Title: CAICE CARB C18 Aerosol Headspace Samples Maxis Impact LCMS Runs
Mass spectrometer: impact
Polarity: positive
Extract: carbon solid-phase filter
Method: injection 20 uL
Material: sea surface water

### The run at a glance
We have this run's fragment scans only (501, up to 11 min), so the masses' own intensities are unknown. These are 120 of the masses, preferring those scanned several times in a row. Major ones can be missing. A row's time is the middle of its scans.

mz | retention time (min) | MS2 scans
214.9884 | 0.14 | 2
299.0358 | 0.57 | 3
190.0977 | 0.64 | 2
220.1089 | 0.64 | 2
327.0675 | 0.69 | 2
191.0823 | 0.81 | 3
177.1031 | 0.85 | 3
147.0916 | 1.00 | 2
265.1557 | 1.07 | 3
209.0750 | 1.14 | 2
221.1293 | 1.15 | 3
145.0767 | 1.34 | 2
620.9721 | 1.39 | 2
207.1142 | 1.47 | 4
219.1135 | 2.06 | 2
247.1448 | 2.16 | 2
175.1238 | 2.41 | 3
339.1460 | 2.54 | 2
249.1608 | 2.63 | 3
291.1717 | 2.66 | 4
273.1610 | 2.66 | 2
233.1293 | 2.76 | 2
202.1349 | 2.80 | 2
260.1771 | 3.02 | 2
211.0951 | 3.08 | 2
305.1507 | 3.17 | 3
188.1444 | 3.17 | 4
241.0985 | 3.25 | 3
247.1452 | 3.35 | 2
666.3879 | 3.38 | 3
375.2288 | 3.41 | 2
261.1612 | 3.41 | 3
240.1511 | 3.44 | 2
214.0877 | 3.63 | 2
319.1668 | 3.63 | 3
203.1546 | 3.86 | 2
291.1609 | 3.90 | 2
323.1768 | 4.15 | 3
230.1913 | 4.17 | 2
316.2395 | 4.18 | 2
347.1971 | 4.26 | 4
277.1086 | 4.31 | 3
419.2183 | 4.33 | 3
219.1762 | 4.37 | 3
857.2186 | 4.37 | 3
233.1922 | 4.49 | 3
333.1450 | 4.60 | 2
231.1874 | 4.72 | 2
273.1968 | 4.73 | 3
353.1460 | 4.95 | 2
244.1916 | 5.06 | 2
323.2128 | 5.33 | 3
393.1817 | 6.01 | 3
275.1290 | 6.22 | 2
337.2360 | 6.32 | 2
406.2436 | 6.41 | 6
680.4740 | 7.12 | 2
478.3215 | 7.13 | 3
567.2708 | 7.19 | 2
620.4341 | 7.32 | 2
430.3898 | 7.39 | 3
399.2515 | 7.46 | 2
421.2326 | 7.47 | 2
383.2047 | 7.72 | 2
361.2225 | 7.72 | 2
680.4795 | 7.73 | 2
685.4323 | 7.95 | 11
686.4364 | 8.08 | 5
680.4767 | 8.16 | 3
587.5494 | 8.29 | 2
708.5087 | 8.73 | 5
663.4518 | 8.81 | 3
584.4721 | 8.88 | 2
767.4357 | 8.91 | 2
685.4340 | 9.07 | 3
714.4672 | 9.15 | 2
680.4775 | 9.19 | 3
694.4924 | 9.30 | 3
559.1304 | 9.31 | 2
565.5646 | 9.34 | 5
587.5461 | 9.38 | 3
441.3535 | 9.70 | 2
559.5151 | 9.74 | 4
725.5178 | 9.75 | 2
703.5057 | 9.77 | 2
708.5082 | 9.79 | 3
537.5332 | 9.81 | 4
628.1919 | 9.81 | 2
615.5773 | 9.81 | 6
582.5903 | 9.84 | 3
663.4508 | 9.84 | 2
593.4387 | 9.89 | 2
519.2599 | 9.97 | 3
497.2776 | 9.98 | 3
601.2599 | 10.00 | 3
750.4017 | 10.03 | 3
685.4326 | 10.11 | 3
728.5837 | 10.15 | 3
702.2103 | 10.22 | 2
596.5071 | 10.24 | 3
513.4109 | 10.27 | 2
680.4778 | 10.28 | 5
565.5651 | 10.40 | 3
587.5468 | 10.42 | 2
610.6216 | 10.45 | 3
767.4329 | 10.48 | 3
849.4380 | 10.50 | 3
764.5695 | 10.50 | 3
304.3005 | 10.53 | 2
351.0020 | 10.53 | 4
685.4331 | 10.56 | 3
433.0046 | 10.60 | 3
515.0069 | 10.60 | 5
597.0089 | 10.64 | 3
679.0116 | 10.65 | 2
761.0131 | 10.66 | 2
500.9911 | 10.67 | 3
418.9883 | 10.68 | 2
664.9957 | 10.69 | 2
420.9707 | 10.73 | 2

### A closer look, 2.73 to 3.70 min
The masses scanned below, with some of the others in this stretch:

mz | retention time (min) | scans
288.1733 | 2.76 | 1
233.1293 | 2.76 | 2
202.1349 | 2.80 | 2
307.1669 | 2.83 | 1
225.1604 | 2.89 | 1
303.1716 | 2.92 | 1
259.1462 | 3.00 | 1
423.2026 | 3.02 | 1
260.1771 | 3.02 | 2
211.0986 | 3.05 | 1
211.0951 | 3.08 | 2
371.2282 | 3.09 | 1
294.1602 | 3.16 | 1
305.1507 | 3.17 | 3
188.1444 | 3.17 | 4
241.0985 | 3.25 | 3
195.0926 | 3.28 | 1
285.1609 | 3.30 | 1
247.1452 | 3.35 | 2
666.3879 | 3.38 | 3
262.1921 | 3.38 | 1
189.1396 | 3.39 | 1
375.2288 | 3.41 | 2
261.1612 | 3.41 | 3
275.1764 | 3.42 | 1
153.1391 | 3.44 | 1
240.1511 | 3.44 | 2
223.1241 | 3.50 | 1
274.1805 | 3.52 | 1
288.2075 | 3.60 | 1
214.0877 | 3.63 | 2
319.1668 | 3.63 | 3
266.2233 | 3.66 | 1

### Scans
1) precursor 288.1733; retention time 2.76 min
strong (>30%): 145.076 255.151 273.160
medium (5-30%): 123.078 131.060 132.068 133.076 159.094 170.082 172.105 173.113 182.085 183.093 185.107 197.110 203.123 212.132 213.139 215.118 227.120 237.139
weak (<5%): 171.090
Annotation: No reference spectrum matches. Candidate ion formulas, none certain: C13H26N3O2S+ 0.69. If right, neutral C13H25N3O2S, [M+H]+. If C13H26N3O2S+: peaks explained: 227.120 C11H19N2OS+, 203.123 C9H19N2OS+, 197.110 C10H17N2S+, 183.093 C9H15N2S+, 173.113 C8H17N2S+, 159.094 C7H15N2S+, 145.076 C9H9N2+, 133.076 C8H9N2+, 131.060 C8H7N2+.

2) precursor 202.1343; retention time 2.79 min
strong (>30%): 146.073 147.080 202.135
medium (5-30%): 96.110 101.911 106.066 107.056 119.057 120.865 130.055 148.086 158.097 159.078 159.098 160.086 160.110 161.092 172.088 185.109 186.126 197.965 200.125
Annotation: C12H16N3+; most likely C12H15N3 as [M+H]+. No structure assigned. A better scan would help confirm this. Confidence 0.84.
Peak formulas, by exact mass: 106.066 = C7H8N+; 146.073 = C8H8N3+; 148.086 = C8H10N3+; 158.097 = C11H12N+; 160.086 = C9H10N3+; 172.088 = C10H10N3+; 185.109 = C12H13N2+; 202.135 = precursor
Chance of each structure for C12H15N3 [M+H]+: 7,8,9,10-tetrahydro-6H-azepino[1,2-a]benzimidazol-4-amine, Nc1cccc2c1nc1n2CCCCC1 (19%); 7,8,9,10-tetrahydro-6H-azepino[1,2-a]benzimidazol-3-amine, Nc1ccc2c(c1)nc1n2CCCCC1 (18%); none of these (63%)

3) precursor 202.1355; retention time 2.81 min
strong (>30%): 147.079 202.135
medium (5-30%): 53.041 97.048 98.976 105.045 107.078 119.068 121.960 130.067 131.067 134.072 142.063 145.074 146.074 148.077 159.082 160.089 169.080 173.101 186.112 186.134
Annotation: Tentative composition C12H16N3+. A better scan would help confirm this.

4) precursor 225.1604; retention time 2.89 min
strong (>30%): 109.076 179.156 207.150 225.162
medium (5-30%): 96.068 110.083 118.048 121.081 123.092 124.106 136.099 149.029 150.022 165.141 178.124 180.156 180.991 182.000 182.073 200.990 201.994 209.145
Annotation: Tentative composition C12H21N2O2+. Confidence 0.53.
Peak formulas, by exact mass: 109.076 = C6H9N2+; 123.092 = C7H11N2+; 178.124 = C11H16NO+; 179.156 = C11H19N2+; 207.150 = C12H19N2O+; 225.162 = precursor

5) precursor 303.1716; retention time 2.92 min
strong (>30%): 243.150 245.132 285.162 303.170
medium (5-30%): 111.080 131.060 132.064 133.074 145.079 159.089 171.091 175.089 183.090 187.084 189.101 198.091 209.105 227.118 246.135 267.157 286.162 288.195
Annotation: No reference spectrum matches. No confident formula. Losses from the precursor: H2O to 285.162, C2H4O2 to 243.150. Small ions: 132.064 C5H10NO3+.

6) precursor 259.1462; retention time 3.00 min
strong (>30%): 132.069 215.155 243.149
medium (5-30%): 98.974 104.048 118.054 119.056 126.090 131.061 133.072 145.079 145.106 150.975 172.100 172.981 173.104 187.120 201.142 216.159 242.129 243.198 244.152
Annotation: Tentative composition C15H19N2O2+. A better scan would help confirm this.

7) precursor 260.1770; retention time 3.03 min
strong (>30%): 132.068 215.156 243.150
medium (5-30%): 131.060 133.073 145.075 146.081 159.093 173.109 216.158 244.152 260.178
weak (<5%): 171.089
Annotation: C15H22N3O+; most likely C15H21N3O as [M+H]+. No structure assigned. Confidence 0.98.
Peak formulas, by exact mass: 131.060 = C8H7N2+; 145.075 = C9H9N2+; 159.093 = C10H11N2+; 173.109 = C11H13N2+; 215.156 = C14H19N2+; 243.150 = C15H19N2O+; 260.178 = precursor
Chance of each structure for C15H21N3O [M+H]+: NC(=O)CCCCCCCc1nc2ccccc2[nH]1 (in silico) (18%); none of these (82%)

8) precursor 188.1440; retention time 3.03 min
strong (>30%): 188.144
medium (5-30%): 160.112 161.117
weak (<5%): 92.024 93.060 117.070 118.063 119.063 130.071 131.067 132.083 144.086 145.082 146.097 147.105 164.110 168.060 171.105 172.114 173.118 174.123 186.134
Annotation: C13H18N+; most likely C13H17N as [M+H]+. No structure assigned. Confidence 0.80.
Peak formulas, by exact mass: 117.070 = C9H9+; 118.063 = C8H8N+; 146.097 = C10H12N+; 160.112 = C11H14N+; 172.114 = C12H14N+; 188.144 = precursor
Chance of each structure for C13H17N [M+H]+: 1,2,3,4,5,6,7,8-octahydroacridine, c1c2c(nc3c1CCCC3)CCCC2 (19%); none of these (81%)

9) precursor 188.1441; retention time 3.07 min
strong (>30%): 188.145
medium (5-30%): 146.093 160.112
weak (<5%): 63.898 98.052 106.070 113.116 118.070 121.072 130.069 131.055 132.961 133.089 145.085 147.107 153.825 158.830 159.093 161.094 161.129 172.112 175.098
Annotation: Tentative composition C13H18N+. A better scan would help confirm this.

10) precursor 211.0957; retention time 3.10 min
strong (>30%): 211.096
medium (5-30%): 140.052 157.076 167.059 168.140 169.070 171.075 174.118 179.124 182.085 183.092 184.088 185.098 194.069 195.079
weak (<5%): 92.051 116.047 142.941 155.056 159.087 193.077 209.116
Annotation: C12H11N4+; most likely C12H10N4 as [M+H]+. No structure assigned.

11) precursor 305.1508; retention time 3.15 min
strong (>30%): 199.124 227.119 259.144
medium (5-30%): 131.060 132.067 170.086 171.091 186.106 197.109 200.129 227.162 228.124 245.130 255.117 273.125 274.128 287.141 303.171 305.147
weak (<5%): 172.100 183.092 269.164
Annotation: C16H21N2O4+; most likely C16H20N2O4 as [M+H]+. No structure assigned. Confidence 0.77.
Peak formulas, by exact mass: 131.060 = C8H7N2+; 132.067 = C5H10NO3+; 171.091 = C11H11N2+; 183.092 = C12H11N2+; 197.109 = C13H13N2+; 199.124 = C13H15N2+; 227.119 = C14H15N2O+; 245.130 = C14H17N2O2+; 259.144 = C15H19N2O2+; 273.125 = C15H17N2O3+; 287.141 = C16H19N2O3+; 305.147 = precursor

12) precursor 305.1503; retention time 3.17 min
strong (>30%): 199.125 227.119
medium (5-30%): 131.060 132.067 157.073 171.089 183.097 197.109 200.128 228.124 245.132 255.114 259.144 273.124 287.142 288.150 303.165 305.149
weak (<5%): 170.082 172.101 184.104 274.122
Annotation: C16H21N2O4+; most likely C16H20N2O4 as [M+H]+. No structure assigned. Confidence 0.76.
Peak formulas, by exact mass: 131.060 = C8H7N2+; 170.082 = C8H12NO3+; 197.109 = C13H13N2+; 199.125 = C13H15N2+; 227.119 = C14H15N2O+; 255.114 = C15H15N2O2+; 259.144 = C15H19N2O2+; 273.124 = C15H17N2O3+; 287.142 = C16H19N2O3+; 305.149 = precursor

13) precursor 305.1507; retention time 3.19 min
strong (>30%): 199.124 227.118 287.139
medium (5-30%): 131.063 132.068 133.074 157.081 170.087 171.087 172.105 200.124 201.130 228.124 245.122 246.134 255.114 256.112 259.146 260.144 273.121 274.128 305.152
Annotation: C16H21N2O4+; most likely C16H20N2O4 as [M+H]+. No structure assigned. Confidence 0.75.
Peak formulas, by exact mass: 199.124 = C13H15N2+; 227.118 = C14H15N2O+; 255.114 = C15H15N2O2+; 259.146 = C15H19N2O2+; 273.121 = C15H17N2O3+; 287.139 = C16H19N2O3+; 305.152 = precursor

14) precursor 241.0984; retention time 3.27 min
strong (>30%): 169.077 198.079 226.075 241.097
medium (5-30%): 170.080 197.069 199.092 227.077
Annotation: C14H13N2O2+; most likely C14H12N2O2 as [M+H]+. No structure assigned. Confidence 0.95.
Peak formulas, by exact mass: 169.077 = C11H9N2+; 197.069 = C12H9N2O+; 241.097 = precursor
Chance of each structure for C14H12N2O2 [M+H]+: 2-(1H-benzimidazol-2-yl)-6-methoxyphenol, COc1cccc(-c2nc3ccccc3[nH]2)c1O (22%); 4-(1H-benzimidazol-2-yl)-2-methoxyphenol, COc1cc(-c2nc3ccccc3[nH]2)ccc1O (12%); none of these (66%)

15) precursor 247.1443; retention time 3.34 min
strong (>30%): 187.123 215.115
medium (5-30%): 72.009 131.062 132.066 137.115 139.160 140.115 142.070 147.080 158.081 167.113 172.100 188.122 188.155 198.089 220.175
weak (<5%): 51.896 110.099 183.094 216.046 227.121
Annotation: Tentative composition C14H19N2O2+. A better scan would help confirm this. Confidence 0.72.
Peak formulas, by exact mass: 72.009 = C2H2NO2+; 131.062 = C8H7N2+; 147.080 = C10H11O+; 187.123 = C12H15N2+; 198.089 = C13H12NO+

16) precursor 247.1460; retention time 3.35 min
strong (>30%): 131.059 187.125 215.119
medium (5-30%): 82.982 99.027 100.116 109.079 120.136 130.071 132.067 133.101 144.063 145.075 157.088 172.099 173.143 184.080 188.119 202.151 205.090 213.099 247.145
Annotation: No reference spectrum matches. Candidate ion formulas, none certain: C11H23N2O2S+ 0.62. If right, neutral C11H22N2O2S, [M+H]+. If C11H23N2O2S+: assigned ions: 215.119 C10H19N2OS+, 187.125 C9H19N2S+, 184.080 C9H14NOS+, 133.101 C10H13+, 99.027 C5H7S+. Losses from the precursor: CH4O to 215.119, C2H4O2 to 187.125.

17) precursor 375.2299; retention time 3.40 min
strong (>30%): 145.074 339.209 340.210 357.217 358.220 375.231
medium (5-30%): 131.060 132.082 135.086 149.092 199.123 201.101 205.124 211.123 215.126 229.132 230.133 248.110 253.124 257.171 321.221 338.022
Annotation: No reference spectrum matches. Candidate ion formulas, none certain: C18H35N2O4S+ 0.30. Losses from the precursor: 2 H2O to 339.209.

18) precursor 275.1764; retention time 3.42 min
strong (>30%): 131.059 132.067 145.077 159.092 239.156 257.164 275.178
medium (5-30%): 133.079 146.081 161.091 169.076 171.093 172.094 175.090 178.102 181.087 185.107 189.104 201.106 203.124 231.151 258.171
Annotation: Tentative composition C16H23N2O2+. Another ion of the same compound would help confirm this. Confidence 0.78.
Peak formulas, by exact mass: 131.059 = C8H7N2+; 145.077 = C9H9N2+; 159.092 = C10H11N2+; 171.093 = C11H11N2+; 185.107 = C12H13N2+; 189.104 = C11H13N2O+; 231.151 = C14H19N2O+; 239.156 = C16H19N2+; 257.164 = C16H21N2O+; 275.178 = precursor

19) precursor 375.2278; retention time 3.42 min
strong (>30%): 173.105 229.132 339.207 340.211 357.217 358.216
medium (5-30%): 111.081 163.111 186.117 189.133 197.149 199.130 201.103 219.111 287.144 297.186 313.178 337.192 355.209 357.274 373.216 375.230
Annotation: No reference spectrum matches. No confident formula. Losses from the precursor: H2O to 357.217, 2 H2O to 339.207.

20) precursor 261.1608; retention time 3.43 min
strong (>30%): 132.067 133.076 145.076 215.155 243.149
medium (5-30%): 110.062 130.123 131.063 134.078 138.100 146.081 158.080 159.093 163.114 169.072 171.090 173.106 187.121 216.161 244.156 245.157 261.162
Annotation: C15H21N2O2+; most likely C15H20N2O2 as [M+H]+. No structure assigned. Confidence 0.96.
Peak formulas, by exact mass: 110.062 = C6H8NO+; 130.123 = C7H16NO+; 133.076 = C8H9N2+; 145.076 = C9H9N2+; 159.093 = C10H11N2+; 171.090 = C11H11N2+; 173.106 = C11H13N2+; 187.121 = C12H15N2+; 215.155 = C14H19N2+; 243.149 = C15H19N2O+; 261.162 = precursor
Chance of each structure for C15H20N2O2 [M+H]+: O=C(O)CCCCCCCc1nc2ccccc2[nH]1 (in silico) (21%); none of these (79%)

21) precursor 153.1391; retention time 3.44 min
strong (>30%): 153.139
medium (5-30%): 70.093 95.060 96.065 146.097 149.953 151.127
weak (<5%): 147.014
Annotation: Tentative composition C9H17N2+. A better scan would help confirm this.

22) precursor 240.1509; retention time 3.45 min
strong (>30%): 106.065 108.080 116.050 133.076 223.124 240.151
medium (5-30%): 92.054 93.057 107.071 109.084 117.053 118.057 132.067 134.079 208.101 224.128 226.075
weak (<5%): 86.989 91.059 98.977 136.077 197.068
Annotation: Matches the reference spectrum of Ditolylguanidine. Formula C15H17N3, ion [M+H]+, structure c1cccc(N=C(N)Nc2ccccc2C)c1C. Class: Benzene and substituted derivatives.
Peak formulas, by exact mass: 106.065 = C7H8N+ (piece *Nc1ccccc1C); 108.080 = C7H10N+ (piece *Nc1ccccc1C); 116.050 = C8H6N+; 133.076 = C8H9N2+ (piece *C(N)=Nc1ccccc1C); 223.124 = C15H15N2+; 240.151 = precursor

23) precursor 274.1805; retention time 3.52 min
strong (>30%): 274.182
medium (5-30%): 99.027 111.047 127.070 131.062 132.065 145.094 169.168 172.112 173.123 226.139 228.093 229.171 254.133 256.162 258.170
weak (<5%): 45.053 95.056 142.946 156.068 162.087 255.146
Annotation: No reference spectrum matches. No confident formula. Small ions: 169.168 C10H21N2+.

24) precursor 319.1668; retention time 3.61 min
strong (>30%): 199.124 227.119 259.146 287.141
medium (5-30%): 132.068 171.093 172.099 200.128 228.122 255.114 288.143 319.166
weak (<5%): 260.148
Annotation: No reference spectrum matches. No confident formula. Losses from the precursor: CH4O to 287.141, C2H4O2 to 259.146.

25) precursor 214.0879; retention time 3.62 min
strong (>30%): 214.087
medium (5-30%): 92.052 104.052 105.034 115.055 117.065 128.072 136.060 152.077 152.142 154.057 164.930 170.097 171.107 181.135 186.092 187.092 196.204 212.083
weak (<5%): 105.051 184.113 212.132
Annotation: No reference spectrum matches. No confident formula. Losses from the precursor: CO to 186.092.

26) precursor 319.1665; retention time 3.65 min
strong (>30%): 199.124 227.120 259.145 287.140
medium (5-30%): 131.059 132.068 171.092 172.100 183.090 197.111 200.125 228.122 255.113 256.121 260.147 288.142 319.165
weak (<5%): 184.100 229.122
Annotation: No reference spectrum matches. No confident formula. Losses from the precursor: CH4O to 287.140, C2H4O2 to 259.145.

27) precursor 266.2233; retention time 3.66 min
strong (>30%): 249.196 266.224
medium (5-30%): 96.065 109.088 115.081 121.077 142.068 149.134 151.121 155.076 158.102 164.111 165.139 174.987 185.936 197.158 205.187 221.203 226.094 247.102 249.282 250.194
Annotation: Tentative composition C15H28N3O+. A better scan would help confirm this. Confidence 0.87.
Peak formulas, by exact mass: 121.077 = C7H9N2+; 149.134 = C11H17+; 165.139 = C10H17N2+; 221.203 = C14H25N2+; 249.196 = C15H25N2O+; 250.194 = C14H24N3O+; 266.224 = precursor

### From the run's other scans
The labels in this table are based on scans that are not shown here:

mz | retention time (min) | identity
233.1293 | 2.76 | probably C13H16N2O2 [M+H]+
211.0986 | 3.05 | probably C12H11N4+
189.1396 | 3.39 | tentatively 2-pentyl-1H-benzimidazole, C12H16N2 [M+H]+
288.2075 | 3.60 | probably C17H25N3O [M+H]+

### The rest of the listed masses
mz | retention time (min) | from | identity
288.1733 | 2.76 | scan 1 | unknown
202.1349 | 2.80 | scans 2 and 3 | probably C12H15N3 [M+H]+
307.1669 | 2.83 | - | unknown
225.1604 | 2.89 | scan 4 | tentatively C12H21N2O2+
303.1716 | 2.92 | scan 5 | unknown
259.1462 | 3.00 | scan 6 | tentatively C15H19N2O2+
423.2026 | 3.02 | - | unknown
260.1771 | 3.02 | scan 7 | probably C15H21N3O [M+H]+
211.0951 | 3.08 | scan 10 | probably C12H10N4 [M+H]+
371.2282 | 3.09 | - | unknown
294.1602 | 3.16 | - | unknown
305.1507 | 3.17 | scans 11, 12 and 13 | probably C16H20N2O4 [M+H]+
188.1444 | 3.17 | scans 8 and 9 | probably C13H17N [M+H]+
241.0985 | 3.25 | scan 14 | probably C14H12N2O2 [M+H]+
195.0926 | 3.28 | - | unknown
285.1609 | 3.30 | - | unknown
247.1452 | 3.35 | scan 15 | tentatively C14H19N2O2+
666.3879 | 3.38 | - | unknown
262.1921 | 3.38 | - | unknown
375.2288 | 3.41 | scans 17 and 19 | unknown
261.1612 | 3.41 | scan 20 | probably C15H20N2O2 [M+H]+
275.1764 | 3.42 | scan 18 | tentatively C16H23N2O2+
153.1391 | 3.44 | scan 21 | tentatively C9H17N2+
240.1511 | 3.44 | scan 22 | putatively Ditolylguanidine, C15H17N3 [M+H]+, usually a lab contaminant
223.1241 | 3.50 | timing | probably [M+H-NH3]+ of the molecule that gives 240.1511 (putatively Ditolylguanidine), usually a lab contaminant
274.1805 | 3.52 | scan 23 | unknown
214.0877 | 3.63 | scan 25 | unknown
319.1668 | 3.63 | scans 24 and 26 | unknown
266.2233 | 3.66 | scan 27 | tentatively C15H28N3O+

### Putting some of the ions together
- At 3.44 min, 2 masses probably come from one molecule, putatively Ditolylguanidine (C15H17N3), usually a lab contaminant: 240.1511 [M+H]+ and 223.1241 [M+H-NH3]+.